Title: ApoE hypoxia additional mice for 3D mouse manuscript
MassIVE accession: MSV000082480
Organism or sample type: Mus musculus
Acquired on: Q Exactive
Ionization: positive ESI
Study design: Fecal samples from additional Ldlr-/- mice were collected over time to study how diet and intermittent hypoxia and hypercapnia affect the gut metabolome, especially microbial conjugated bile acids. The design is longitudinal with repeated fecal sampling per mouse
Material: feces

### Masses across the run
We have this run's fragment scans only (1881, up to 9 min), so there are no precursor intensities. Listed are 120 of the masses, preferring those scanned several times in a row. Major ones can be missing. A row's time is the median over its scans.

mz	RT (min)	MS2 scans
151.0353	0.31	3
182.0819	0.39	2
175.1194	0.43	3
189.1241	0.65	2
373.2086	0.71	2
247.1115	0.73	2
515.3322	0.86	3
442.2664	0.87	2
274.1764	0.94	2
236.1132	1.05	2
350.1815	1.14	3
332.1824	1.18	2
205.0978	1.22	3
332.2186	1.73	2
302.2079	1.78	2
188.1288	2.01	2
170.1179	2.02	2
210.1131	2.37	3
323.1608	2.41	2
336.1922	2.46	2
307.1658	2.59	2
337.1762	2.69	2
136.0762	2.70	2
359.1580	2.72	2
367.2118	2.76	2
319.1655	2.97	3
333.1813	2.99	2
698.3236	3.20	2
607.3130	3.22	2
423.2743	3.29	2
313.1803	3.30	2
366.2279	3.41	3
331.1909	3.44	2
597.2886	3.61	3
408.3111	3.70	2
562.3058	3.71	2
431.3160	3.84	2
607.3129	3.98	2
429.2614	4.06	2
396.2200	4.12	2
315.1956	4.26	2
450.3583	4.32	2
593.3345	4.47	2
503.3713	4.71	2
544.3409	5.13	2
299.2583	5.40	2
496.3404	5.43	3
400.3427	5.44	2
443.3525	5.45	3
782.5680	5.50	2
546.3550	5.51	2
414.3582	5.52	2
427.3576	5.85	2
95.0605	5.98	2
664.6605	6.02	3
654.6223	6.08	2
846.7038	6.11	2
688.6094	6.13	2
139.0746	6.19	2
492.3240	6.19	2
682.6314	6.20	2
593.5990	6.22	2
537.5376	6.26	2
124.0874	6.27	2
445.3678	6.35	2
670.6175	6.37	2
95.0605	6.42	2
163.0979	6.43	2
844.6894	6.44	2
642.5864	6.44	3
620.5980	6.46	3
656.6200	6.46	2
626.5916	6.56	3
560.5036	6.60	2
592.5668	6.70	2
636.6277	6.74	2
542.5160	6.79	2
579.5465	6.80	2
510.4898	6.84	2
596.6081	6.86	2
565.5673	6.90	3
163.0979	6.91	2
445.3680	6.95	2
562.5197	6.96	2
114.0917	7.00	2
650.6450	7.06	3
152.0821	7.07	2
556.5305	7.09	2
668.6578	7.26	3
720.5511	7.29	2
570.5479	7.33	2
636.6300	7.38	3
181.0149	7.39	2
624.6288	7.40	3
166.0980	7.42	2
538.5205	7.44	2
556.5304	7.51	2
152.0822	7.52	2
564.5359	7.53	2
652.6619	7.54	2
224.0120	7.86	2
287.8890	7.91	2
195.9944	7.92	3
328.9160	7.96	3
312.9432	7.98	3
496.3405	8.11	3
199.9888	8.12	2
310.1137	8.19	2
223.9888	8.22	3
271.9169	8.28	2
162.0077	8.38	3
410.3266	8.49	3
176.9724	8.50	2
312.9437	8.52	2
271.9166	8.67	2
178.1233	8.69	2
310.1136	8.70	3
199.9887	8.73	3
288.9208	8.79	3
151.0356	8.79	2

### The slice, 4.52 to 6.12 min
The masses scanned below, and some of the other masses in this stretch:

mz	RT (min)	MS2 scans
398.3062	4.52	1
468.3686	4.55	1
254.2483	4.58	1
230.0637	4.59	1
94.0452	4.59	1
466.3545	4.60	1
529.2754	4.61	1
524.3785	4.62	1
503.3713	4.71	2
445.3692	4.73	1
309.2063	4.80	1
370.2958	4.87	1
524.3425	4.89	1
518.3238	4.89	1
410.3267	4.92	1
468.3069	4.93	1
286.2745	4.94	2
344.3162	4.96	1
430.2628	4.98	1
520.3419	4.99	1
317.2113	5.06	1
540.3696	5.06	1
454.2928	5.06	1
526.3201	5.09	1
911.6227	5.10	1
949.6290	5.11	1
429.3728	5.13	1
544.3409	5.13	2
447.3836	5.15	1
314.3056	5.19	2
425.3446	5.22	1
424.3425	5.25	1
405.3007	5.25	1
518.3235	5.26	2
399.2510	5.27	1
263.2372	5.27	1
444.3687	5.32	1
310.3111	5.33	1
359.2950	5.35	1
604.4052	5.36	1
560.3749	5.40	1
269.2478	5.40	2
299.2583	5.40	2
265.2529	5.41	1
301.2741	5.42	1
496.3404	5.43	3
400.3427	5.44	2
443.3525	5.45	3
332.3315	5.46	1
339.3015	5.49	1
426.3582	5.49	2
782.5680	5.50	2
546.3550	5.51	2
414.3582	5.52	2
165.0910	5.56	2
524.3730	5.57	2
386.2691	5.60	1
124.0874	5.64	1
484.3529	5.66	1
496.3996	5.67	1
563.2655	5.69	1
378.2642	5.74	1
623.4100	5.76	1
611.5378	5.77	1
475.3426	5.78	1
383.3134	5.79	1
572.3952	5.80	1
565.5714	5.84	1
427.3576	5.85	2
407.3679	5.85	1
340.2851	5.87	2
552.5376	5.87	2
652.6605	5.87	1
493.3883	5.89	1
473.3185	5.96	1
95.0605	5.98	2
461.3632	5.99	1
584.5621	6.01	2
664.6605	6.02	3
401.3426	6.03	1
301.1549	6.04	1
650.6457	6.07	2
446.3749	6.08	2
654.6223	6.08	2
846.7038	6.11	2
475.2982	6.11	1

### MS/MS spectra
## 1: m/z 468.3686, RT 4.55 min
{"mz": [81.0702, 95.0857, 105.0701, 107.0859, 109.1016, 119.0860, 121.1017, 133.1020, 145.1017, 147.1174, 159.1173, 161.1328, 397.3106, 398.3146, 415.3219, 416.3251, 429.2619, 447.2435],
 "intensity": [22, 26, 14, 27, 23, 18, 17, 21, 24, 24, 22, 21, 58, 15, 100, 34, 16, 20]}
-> Likely trihydroxycholestanoic acid, CC(CCCC(C)C1CCC2C3C(O)CC4CC(O)CCC4(C)C3CC(O)C12C)C(=O)O (C27H46O5, [M+NH4]+). Estimated probability 0.73. Class: Steroids and steroid derivatives.
Structure candidates for C27H46O5 [M+NH4]+, most likely first: trihydroxycholestanoic acid, CC(CCCC(C)C1CCC2C3C(O)CC4CC(O)CCC4(C)C3CC(O)C12C)C(=O)O: 73%; CC(CCCC(C)C1CC(O)C2C3C(O)CC4CC(O)CCC4(C)C3CCC12C)C(=O)O: 3%; other: 24%
Fragment ions: 415.3219 C27H43O3+ loss of 2 H2O + NH3; 397.3106 C27H41O2+; 161.1328 C12H17+; 159.1173 C12H15+; 147.1174 C11H15+; 145.1017 C11H13+; 133.1020 C10H13+; 121.1017 C9H13+; 119.0860 C9H11+; 109.1016 C8H13+; 107.0859 C8H11+; 105.0701 C8H9+; 95.0857 C7H11+; 81.0702 C6H9+

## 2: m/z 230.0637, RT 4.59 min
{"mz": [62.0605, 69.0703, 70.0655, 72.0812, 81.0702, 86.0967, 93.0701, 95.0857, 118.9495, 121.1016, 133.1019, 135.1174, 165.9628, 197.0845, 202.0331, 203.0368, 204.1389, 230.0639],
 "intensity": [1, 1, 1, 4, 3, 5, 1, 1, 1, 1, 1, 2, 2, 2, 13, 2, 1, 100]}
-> Ion formula C13H12NOS+; adduct and structure open. This scan alone may not settle the call.

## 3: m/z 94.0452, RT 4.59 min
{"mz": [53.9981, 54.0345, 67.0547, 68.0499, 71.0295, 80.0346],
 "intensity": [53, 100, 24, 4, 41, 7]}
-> No confident match or formula.

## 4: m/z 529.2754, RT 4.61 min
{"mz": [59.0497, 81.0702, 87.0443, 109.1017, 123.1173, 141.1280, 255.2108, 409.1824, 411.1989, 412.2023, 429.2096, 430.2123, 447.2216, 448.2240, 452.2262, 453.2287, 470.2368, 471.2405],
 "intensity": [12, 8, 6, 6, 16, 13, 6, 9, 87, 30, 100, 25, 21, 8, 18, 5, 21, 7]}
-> Small ions: 141.1280 C9H17O+, 123.1173 C9H15+, 109.1017 C8H13+, 87.0443 C4H7O2+, 81.0702 C6H9+, 59.0497 C3H7O+.

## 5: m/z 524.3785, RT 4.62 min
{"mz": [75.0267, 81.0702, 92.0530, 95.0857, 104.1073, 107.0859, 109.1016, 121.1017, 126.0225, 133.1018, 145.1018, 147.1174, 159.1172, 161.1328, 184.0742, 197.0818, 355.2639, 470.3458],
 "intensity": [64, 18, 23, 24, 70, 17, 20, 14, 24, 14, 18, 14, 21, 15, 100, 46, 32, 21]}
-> Small ions: 161.1328 C12H17+, 159.1172 C12H15+, 147.1174 C11H15+, 145.1018 C11H13+, 133.1018 C10H13+, 121.1017 C9H13+, 109.1016 C8H13+, 107.0859 C8H11+, 104.1073 C5H14NO+, 95.0857 C7H11+, 81.0702 C6H9+. Ranked ion formulas (unconfirmed): C30H54NO4S+ 0.50.

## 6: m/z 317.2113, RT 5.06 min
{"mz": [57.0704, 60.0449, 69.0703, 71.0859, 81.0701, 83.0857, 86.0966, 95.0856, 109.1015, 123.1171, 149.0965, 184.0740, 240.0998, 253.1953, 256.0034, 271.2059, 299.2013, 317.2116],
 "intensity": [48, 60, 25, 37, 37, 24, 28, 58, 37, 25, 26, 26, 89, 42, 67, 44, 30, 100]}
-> Precursor loses H2O to 299.2013, CH2O2 to 271.2059, CH2O2 + H2O to 253.1953. Small ions: 149.0965 C10H13O+, 123.1171 C9H15+, 109.1015 C8H13+, 95.0856 C7H11+, 86.0966 C5H12N+, 83.0857 C6H11+, 81.0701 C6H9+, 71.0859 C5H11+, 69.0703 C5H9+, 60.0449 C2H6NO+, 57.0704 C4H9+.

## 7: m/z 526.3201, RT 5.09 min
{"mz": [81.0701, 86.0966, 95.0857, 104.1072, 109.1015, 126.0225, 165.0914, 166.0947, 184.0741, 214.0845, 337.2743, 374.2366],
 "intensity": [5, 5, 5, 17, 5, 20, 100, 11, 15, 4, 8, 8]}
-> Likely formula C28H47NO6S ([M+H]+, ion C28H48NO6S+). Estimated probability 0.86.
Structure candidates for C28H47NO6S [M+H]+, most likely first: Cc1c(C)c2c(c(C)c1O)CCC(C)(CCCC(C)CCCC(C)CCC(=O)NCCS(=O)(=O)O)O2 (in silico): 15%; other: 85%
Fragment ions: 374.2366 C19H36NO4S+; 337.2743 C21H37O3+; 165.0914 C10H13O2+; 126.0225 C2H8NO3S+; 109.1015 C8H13+; 104.1072 C5H14NO+; 95.0857 C7H11+; 86.0966 C5H12N+; 81.0701 C6H9+

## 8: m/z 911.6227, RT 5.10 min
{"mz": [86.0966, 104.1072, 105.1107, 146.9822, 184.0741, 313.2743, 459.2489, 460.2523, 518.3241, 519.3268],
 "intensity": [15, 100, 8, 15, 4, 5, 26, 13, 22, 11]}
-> Small ions: 104.1072 C5H14NO+, 86.0966 C5H12N+.

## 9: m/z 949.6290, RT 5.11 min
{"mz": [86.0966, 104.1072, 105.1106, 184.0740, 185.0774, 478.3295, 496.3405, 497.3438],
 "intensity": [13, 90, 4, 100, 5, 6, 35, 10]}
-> Small ions: 104.1072 C5H14NO+, 86.0966 C5H12N+.

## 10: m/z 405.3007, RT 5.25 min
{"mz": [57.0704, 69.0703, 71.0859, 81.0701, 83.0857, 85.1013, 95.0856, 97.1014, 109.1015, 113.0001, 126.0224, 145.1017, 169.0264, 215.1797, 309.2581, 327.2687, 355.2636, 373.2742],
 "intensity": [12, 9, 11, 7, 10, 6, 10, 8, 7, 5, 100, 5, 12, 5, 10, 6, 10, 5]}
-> Ion formula C25H41O4+; adduct and structure open. Much of the strong signal is not assigned to this ion.

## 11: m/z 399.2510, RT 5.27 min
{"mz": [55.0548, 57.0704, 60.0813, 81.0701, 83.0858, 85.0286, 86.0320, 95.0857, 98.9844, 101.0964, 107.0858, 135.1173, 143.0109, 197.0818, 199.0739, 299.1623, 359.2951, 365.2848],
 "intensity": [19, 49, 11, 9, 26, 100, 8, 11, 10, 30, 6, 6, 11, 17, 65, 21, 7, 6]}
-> Likely Tri(butoxyethyl)phosphate, CCCCOCCOP(=O)(OCCOCCCC)OCCOCCCC (C18H39O7P, [M+H]+). Estimated probability 0.83.
Structure candidates for C18H39O7P [M+H]+, most likely first: Tri(butoxyethyl)phosphate, CCCCOCCOP(=O)(OCCOCCCC)OCCOCCCC: 83%; other: 17%
Fragment ions: 299.1623 C12H28O6P+; 199.0739 C6H16O5P+; 197.0818 C10H13O4+; 143.0109 C2H8O5P+; 135.1173 C10H15+; 107.0858 C8H11+; 101.0964 C6H13O+; 98.9844 H4O4P+; 95.0857 C7H11+; 85.0286 C4H5O2+; 83.0858 C6H11+; 81.0701 C6H9+; 57.0704 C4H9+; 55.0548 C4H7+

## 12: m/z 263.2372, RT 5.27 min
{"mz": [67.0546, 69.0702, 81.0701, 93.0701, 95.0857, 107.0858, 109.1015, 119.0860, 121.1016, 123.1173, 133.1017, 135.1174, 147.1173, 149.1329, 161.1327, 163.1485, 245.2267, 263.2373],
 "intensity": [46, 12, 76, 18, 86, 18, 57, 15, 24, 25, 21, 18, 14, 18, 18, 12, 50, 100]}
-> Ion formula C18H31O+; adduct and structure open. Estimated probability 1.00.
Fragment ions: 263.2373 precursor; 245.2267 C18H29+ loss of H2O; 163.1485 C12H19+; 161.1327 C12H17+; 149.1329 C11H17+; 147.1173 C11H15+; 135.1174 C10H15+; 133.1017 C10H13+; 123.1173 C9H15+; 121.1016 C9H13+; 119.0860 C9H11+; 109.1015 C8H13+; 107.0858 C8H11+; 95.0857 C7H11+; 93.0701 C7H9+; 81.0701 C6H9+; 69.0702 C5H9+; 67.0546 C5H7+

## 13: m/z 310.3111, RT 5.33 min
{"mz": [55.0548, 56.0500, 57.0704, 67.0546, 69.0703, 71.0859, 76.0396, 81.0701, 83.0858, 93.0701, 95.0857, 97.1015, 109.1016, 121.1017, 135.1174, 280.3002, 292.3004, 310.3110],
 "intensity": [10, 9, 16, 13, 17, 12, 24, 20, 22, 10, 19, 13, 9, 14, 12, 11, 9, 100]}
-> Ion formula C20H40NO+; adduct and structure open. Estimated probability 1.00.
Fragment ions: 310.3110 precursor; 292.3004 C20H38N+ loss of H2O; 280.3002 C19H38N+ loss of CH2O; 135.1174 C10H15+; 121.1017 C9H13+; 109.1016 C8H13+; 97.1015 C7H13+; 95.0857 C7H11+; 93.0701 C7H9+; 83.0858 C6H11+; 81.0701 C6H9+; 71.0859 C5H11+; 69.0703 C5H9+; 67.0546 C5H7+; 57.0704 C4H9+; 56.0500 C3H6N+; 55.0548 C4H7+

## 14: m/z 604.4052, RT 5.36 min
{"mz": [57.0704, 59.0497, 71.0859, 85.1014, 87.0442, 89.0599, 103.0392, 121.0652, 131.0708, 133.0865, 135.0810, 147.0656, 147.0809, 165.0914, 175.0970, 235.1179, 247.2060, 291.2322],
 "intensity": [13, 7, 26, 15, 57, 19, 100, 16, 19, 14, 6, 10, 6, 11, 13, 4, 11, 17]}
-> Tentatively CCCCCCCCCc1ccc(OCCOCCOCCOCCOCCOCCOCCOCC(=O)O)cc1 or a related isomer (C31H54O10, [M+NH4]+). Estimated probability 0.52.
Structure candidates for C31H54O10 [M+NH4]+, most likely first: CCCCCCCCCc1ccc(OCCOCCOCCOCCOCCOCCOCCOCC(=O)O)cc1: 39%; CCC(C)CCC(CC)c1ccc(OCCOCCOCCOCCOCCOCCOCCOCC(=O)O)cc1: 5%; CCCCCCC(C)(C)c1ccc(OCCOCCOCCOCCOCCOCCOCCOCC(=O)O)cc1 (in silico): 3%; other: 53%
Fragment ions: 291.2322 C19H31O2+; 247.2060 C17H27O+; 235.1179 C10H19O6+; 175.0970 C8H15O4+; 165.0914 C10H13O2+; 147.0809 C10H11O+; 147.0656 C6H11O4+; 135.0810 C9H11O+; 133.0865 C6H13O3+; 131.0708 C6H11O3+; 121.0652 C8H9O+; 103.0392 C4H7O3+; 89.0599 C4H9O2+; 87.0442 C4H7O2+; 85.1014 C6H13+; 71.0859 C5H11+; 59.0497 C3H7O+; 57.0704 C4H9+

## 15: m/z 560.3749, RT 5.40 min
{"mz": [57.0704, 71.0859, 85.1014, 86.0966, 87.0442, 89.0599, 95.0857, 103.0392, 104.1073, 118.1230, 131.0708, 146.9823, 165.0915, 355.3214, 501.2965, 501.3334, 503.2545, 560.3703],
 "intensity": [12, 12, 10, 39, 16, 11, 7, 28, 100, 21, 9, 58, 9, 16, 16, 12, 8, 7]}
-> Small ions: 131.0708 C6H11O3+, 118.1230 C6H16NO+, 104.1073 C5H14NO+, 103.0392 C4H7O3+, 95.0857 C7H11+, 89.0599 C4H9O2+, 87.0442 C4H7O2+, 86.0966 C5H12N+, 85.1014 C6H13+, 71.0859 C5H11+, 57.0704 C4H9+.

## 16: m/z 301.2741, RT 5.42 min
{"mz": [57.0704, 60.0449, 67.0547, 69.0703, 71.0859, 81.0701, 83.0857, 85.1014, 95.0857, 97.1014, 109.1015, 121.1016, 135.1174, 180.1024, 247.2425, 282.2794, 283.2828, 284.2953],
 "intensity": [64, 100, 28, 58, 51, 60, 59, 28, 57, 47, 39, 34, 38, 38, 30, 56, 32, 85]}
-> Likely formula C18H36O3 ([M+H]+, ion C18H37O3+). Estimated probability 0.94.
Structure candidates for C18H36O3 [M+H]+, most likely first: 18-hydroxyoctadecanoic acid, O=C(O)CCCCCCCCCCCCCCCCCO: 13%; 10(S)-Hydroxyoctadecanoic acid, CCCCCCCCC(O)CCCCCCCCC(=O)O: 7%; other: 80%
Fragment ions: 247.2425 C18H31+ loss of 3 H2O; 135.1174 C10H15+; 121.1016 C9H13+; 109.1015 C8H13+; 97.1014 C7H13+; 95.0857 C7H11+; 85.1014 C6H13+; 83.0857 C6H11+; 81.0701 C6H9+; 71.0859 C5H11+; 69.0703 C5H9+; 67.0547 C5H7+; 57.0704 C4H9+

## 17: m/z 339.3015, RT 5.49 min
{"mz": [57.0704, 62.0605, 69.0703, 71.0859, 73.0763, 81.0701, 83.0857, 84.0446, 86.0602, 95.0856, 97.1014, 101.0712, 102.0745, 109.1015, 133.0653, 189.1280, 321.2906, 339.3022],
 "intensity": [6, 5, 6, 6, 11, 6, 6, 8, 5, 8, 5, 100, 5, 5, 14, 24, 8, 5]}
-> Ion formula C20H39N2O2+; adduct and structure open. Estimated probability 0.94.
Fragment ions: 339.3022 precursor; 321.2906 C20H37N2O+ loss of H2O; 133.0653 C9H9O+; 109.1015 C8H13+; 101.0712 C4H9N2O+; 97.1014 C7H13+; 95.0856 C7H11+; 86.0602 C4H8NO+; 84.0446 C4H6NO+; 83.0857 C6H11+; 81.0701 C6H9+; 73.0763 C3H9N2+; 71.0859 C5H11+; 69.0703 C5H9+; 62.0605 C2H8NO+; 57.0704 C4H9+

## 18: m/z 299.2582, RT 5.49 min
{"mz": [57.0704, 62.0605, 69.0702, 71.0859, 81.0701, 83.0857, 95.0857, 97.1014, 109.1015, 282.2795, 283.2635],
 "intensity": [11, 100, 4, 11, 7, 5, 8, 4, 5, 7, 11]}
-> Ion formula C18H35O3+; adduct and structure open. This scan alone may not settle the call. Much of the strong signal is not assigned to this ion.

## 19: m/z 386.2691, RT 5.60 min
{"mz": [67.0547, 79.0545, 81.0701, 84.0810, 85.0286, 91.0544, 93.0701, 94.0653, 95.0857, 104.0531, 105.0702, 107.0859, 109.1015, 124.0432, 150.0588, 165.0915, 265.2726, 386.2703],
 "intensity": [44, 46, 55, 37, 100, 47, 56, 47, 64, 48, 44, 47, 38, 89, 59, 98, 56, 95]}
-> Tentative composition C24H36NO3+. Estimated probability 0.80.
Fragment ions: 386.2703 precursor; 165.0915 C10H13O2+; 109.1015 C8H13+; 107.0859 C8H11+; 105.0702 C8H9+; 95.0857 C7H11+; 94.0653 C6H8N+; 93.0701 C7H9+; 91.0544 C7H7+; 85.0286 C4H5O2+; 84.0810 C5H10N+; 81.0701 C6H9+; 79.0545 C6H7+; 67.0547 C5H7+

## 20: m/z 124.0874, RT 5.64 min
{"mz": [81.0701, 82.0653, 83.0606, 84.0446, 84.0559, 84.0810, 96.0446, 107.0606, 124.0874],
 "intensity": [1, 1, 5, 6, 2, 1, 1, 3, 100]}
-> Ion formula C6H10N3+; adduct and structure open. Estimated probability 1.00.
Fragment ions: 124.0874 precursor; 107.0606 C6H7N2+ loss of NH3; 84.0810 C5H10N+ loss of CN2; 84.0559 C3H6N3+ loss of C3H4; 83.0606 C4H7N2+ loss of C2H3N; 82.0653 C5H8N+ loss of CH2N2

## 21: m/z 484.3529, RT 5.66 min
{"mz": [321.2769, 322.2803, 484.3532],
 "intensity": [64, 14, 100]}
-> Ranked ion formulas (unconfirmed): C25H52NNaO4P+ 0.10.

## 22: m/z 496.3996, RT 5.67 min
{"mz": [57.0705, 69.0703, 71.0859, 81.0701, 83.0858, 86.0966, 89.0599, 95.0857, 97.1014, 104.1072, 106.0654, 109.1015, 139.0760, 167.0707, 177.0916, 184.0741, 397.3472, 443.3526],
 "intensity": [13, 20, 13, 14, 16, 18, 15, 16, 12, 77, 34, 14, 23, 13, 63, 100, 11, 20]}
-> Small ions: 139.0760 C8H11O2+, 109.1015 C8H13+, 106.0654 C7H8N+, 104.1072 C5H14NO+, 97.1014 C7H13+, 95.0857 C7H11+, 89.0599 C4H9O2+, 86.0966 C5H12N+, 83.0858 C6H11+, 81.0701 C6H9+, 71.0859 C5H11+, 69.0703 C5H9+, 57.0705 C4H9+.

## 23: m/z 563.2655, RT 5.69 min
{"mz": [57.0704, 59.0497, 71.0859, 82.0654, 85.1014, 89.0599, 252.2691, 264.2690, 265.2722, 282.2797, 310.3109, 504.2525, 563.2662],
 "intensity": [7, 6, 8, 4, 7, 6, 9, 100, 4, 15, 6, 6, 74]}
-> Small ions: 89.0599 C4H9O2+, 85.1014 C6H13+, 71.0859 C5H11+, 59.0497 C3H7O+, 57.0704 C4H9+. Ranked ion formulas (unconfirmed): C21H43N2O15+ 0.12.

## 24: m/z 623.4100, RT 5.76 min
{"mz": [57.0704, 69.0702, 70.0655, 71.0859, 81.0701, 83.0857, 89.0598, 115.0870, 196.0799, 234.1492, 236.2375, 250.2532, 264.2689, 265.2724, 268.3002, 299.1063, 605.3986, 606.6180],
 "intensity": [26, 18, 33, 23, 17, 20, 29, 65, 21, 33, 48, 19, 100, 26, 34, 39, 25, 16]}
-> Precursor loses H2O to 605.3986. Small ions: 115.0870 C5H11N2O+, 89.0598 C4H9O2+, 83.0857 C6H11+, 81.0701 C6H9+, 71.0859 C5H11+, 70.0655 C4H8N+, 69.0702 C5H9+, 57.0704 C4H9+.

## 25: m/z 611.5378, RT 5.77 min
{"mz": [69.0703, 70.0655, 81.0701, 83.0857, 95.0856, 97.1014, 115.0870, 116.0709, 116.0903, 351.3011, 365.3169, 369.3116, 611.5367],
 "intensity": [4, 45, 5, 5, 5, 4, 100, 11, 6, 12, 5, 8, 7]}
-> Tentatively 5-amino-2-(9-tridecanoyloxyoctadecanoylamino)pentanoic acid, CCCCCCCCCCCCC(=O)OC(CCCCCCCCC)CCCCCCCC(=O)NC(CCCN)C(=O)O or a related isomer (C36H70N2O5, [M+H]+). Estimated probability 0.52.
Fragment ions: 611.5367 precursor; 369.3116 C21H41N2O3+; 365.3169 C22H41N2O2+; 351.3011 C21H39N2O2+; 116.0709 C5H10NO2+; 115.0870 C5H11N2O+; 97.1014 C7H13+; 95.0856 C7H11+; 83.0857 C6H11+; 81.0701 C6H9+; 70.0655 C4H8N+; 69.0703 C5H9+

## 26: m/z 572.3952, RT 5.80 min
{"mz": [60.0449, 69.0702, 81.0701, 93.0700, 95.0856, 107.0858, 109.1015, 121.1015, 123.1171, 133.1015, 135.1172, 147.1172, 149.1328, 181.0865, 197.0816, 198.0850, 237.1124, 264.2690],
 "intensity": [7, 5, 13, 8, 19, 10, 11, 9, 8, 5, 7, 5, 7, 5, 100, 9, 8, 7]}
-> Likely formula C34H50O6 ([M+NH4]+, ion C34H54NO6+). Estimated probability 0.83.
Fragment ions: 264.2690 C18H34N+; 237.1124 C13H17O4+; 197.0816 C10H13O4+; 181.0865 C10H13O3+; 149.1328 C11H17+; 147.1172 C11H15+; 135.1172 C10H15+; 133.1015 C10H13+; 123.1171 C9H15+; 121.1015 C9H13+; 109.1015 C8H13+; 107.0858 C8H11+; 95.0856 C7H11+; 93.0700 C7H9+; 81.0701 C6H9+; 69.0702 C5H9+

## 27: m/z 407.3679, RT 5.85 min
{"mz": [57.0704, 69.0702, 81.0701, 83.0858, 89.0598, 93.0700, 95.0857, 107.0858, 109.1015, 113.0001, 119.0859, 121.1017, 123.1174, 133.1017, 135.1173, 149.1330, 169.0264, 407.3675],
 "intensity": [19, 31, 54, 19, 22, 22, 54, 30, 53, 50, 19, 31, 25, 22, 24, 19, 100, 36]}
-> Ion formula C30H47+; adduct and structure open. Estimated probability 0.97.
Fragment ions: 407.3675 precursor; 149.1330 C11H17+; 135.1173 C10H15+; 133.1017 C10H13+; 123.1174 C9H15+; 121.1017 C9H13+; 119.0859 C9H11+; 109.1015 C8H13+; 107.0858 C8H11+; 95.0857 C7H11+; 93.0700 C7H9+; 83.0858 C6H11+; 81.0701 C6H9+; 69.0702 C5H9+; 57.0704 C4H9+

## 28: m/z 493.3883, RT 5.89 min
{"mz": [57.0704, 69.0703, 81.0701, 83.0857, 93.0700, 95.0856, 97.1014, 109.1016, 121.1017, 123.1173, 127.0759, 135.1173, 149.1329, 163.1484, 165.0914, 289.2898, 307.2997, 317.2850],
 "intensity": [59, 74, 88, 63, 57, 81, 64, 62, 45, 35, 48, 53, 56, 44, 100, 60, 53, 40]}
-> Small ions: 163.1484 C12H19+, 149.1329 C11H17+, 135.1173 C10H15+, 127.0759 C7H11O2+, 123.1173 C9H15+, 121.1017 C9H13+, 109.1016 C8H13+, 97.1014 C7H13+, 95.0856 C7H11+, 93.0700 C7H9+, 83.0857 C6H11+, 81.0701 C6H9+, 69.0703 C5H9+, 57.0704 C4H9+.

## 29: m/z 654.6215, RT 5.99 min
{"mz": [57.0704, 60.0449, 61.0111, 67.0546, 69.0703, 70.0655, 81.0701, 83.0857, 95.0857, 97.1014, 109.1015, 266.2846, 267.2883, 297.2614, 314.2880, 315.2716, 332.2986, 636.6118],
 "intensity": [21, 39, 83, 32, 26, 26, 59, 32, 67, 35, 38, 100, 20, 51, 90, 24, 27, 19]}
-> Precursor loses H2O to 636.6118. Small ions: 109.1015 C8H13+, 97.1014 C7H13+, 95.0857 C7H11+, 83.0857 C6H11+, 81.0701 C6H9+, 70.0655 C4H8N+, 69.0703 C5H9+, 67.0546 C5H7+, 60.0449 C2H6NO+, 57.0704 C4H9+.

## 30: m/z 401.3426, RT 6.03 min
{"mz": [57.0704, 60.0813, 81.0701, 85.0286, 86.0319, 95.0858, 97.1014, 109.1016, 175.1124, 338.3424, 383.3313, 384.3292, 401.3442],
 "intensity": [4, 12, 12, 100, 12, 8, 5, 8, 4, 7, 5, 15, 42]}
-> Likely formula C27H44O2 ([M+H]+, ion C27H45O2+). Estimated probability 0.84.
Structure candidates for C27H44O2 [M+H]+, most likely first: 7-Oxocholesterol, CC(C)CCCC(C)C1CCC2C3C(=O)C=C4CC(O)CCC4(C)C3CCC12C: 18%; C=C1CC(O)C(O)CC1=CC=C1CCCC2(C)C1CCC2C(C)CCCC(C)C: 9%; CC(C)CCCC(C)C1CCC2C3CCC4CC(=O)C(=O)CC4(C)C3CCC12C: 5%; CC(C)CCCC(C)C1CCC2C3C(=O)C=C4CCCC(O)C4(C)C3CCC12C: 4%; CC(C)CCCC(C)C1CCC2C3CC(=O)C4=CC(O)CCC4(C)C3CCC12C (in silico): 3%; other: 61%
Fragment ions: 401.3442 precursor; 383.3313 C27H43O+ loss of H2O; 175.1124 C12H15O+; 109.1016 C8H13+; 97.1014 C7H13+; 95.0858 C7H11+; 85.0286 C4H5O2+; 81.0701 C6H9+; 57.0704 C4H9+

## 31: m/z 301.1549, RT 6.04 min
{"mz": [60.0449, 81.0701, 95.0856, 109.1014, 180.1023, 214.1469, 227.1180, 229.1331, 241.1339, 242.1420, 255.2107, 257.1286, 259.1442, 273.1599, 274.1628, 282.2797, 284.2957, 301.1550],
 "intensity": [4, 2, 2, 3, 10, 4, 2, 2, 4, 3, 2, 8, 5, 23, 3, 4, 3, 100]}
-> Ion formula C17H21N2O3+; adduct and structure open. This scan alone may not settle the call. Estimated probability 0.95.
Fragment ions: 301.1550 precursor; 273.1599 C16H21N2O2+ loss of CO; 259.1442 C15H19N2O2+ loss of C2H2O; 257.1286 C15H17N2O2+ loss of C2H4O; 242.1420 C15H18N2O+•; 241.1339 C15H17N2O+ loss of C2H4O2; 227.1180 C14H15N2O+ loss of C3H6O2; 214.1469 C14H18N2+•; 180.1023 C10H14NO2+; 109.1014 C8H13+; 95.0856 C7H11+; 81.0701 C6H9+; 60.0449 C2H6NO+

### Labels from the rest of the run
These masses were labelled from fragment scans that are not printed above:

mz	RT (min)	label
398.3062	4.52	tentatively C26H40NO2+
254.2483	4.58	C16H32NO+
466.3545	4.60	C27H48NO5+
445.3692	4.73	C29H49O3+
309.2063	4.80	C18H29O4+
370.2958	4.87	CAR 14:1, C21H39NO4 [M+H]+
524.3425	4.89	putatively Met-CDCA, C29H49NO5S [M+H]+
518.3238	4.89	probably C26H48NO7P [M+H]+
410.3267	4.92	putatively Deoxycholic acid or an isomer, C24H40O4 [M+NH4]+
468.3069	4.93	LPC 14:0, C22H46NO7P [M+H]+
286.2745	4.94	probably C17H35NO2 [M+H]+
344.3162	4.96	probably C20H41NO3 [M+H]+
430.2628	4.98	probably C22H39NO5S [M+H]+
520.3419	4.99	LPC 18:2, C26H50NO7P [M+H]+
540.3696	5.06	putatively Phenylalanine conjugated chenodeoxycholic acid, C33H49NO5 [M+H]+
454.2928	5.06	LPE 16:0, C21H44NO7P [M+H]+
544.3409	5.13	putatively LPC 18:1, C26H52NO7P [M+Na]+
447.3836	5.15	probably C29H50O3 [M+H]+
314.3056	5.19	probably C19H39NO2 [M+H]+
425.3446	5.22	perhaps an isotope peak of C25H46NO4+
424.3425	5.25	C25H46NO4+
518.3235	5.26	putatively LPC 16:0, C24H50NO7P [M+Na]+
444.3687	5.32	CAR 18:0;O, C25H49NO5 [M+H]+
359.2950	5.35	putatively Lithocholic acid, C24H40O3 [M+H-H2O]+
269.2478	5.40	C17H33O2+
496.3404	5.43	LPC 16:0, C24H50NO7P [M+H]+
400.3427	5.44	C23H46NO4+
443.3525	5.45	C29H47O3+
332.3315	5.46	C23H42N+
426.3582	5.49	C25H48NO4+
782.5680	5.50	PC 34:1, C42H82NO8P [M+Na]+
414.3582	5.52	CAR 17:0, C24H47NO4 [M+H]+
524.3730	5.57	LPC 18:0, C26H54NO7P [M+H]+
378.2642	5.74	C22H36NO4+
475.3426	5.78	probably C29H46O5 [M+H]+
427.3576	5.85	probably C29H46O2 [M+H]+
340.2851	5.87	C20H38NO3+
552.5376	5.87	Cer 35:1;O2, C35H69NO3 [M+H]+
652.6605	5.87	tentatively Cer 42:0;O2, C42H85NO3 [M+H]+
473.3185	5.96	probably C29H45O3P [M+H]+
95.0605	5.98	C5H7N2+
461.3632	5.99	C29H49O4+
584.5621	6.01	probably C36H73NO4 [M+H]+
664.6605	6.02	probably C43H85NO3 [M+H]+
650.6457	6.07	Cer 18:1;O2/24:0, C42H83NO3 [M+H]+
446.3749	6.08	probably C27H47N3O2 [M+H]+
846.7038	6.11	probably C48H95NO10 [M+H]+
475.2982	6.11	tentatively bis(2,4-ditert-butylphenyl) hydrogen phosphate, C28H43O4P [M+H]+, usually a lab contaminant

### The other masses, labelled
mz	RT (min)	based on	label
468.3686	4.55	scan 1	likely trihydroxycholestanoic acid, C27H46O5 [M+NH4]+
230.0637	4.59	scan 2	probably C13H12NOS+
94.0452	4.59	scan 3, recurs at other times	unknown (perhaps background, or a peak's tail)
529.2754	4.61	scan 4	unknown
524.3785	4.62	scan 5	unknown
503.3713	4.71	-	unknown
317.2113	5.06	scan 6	unknown
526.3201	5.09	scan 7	probably C28H47NO6S [M+H]+
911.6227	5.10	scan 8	unknown
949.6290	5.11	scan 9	unknown
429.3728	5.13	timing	probably [M+H-H2O]+ of the molecule that gives 447.3836 (C29H50O3)
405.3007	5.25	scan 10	probably C25H41O4+ (the spectrum may be mixed)
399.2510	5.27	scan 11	likely Tri(butoxyethyl)phosphate, C18H39O7P [M+H]+, usually a lab contaminant
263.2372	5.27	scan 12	C18H31O+
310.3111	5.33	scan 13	C20H40NO+
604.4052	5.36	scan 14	tentatively CCCCCCCCCc1ccc(OCCOCCOCCOCCOCCOCCOCCOCC(=O)O)cc1 or an isomer, C31H54O10 [M+NH4]+, usually a lab contaminant
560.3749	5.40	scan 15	unknown
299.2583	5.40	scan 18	probably C18H35O3+ (the spectrum may be mixed)
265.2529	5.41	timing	probably [M+H-2H2O]+ of the molecule that gives 301.2741 (C18H36O3)
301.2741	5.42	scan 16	probably C18H36O3 [M+H]+
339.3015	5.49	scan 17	C20H39N2O2+
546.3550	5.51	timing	probably [M+Na]+ of the molecule that gives 524.3730 (LPC 18:0)
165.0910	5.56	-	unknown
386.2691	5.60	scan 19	tentatively C24H36NO3+
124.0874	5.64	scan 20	C6H10N3+
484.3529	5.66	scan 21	unknown
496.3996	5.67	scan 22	unknown
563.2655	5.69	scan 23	unknown
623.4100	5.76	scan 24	unknown
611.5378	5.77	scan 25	tentatively 5-amino-2-(9-tridecanoyloxyoctadecanoylamino)pentanoic acid or an isomer, C36H70N2O5 [M+H]+
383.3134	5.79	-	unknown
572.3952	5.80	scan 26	probably C34H50O6 [M+NH4]+
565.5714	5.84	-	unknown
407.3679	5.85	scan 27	C30H47+
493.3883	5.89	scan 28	unknown
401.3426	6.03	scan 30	probably C27H44O2 [M+H]+
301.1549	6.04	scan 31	probably C17H21N2O3+
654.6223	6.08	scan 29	unknown

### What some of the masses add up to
- At 5.15 min, 2 masses probably come from one molecule, C29H50O3: 447.3836 [M+H]+ and 429.3728 [M+H-H2O]+.
- At 5.42 min, 2 masses probably come from one molecule, C18H36O3: 301.2741 [M+H]+ and 265.2529 [M+H-2H2O]+.
- At 5.57 min, 2 masses probably come from one molecule, LPC 18:0 (C26H54NO7P): 524.3730 [M+H]+ and 546.3550 [M+Na]+.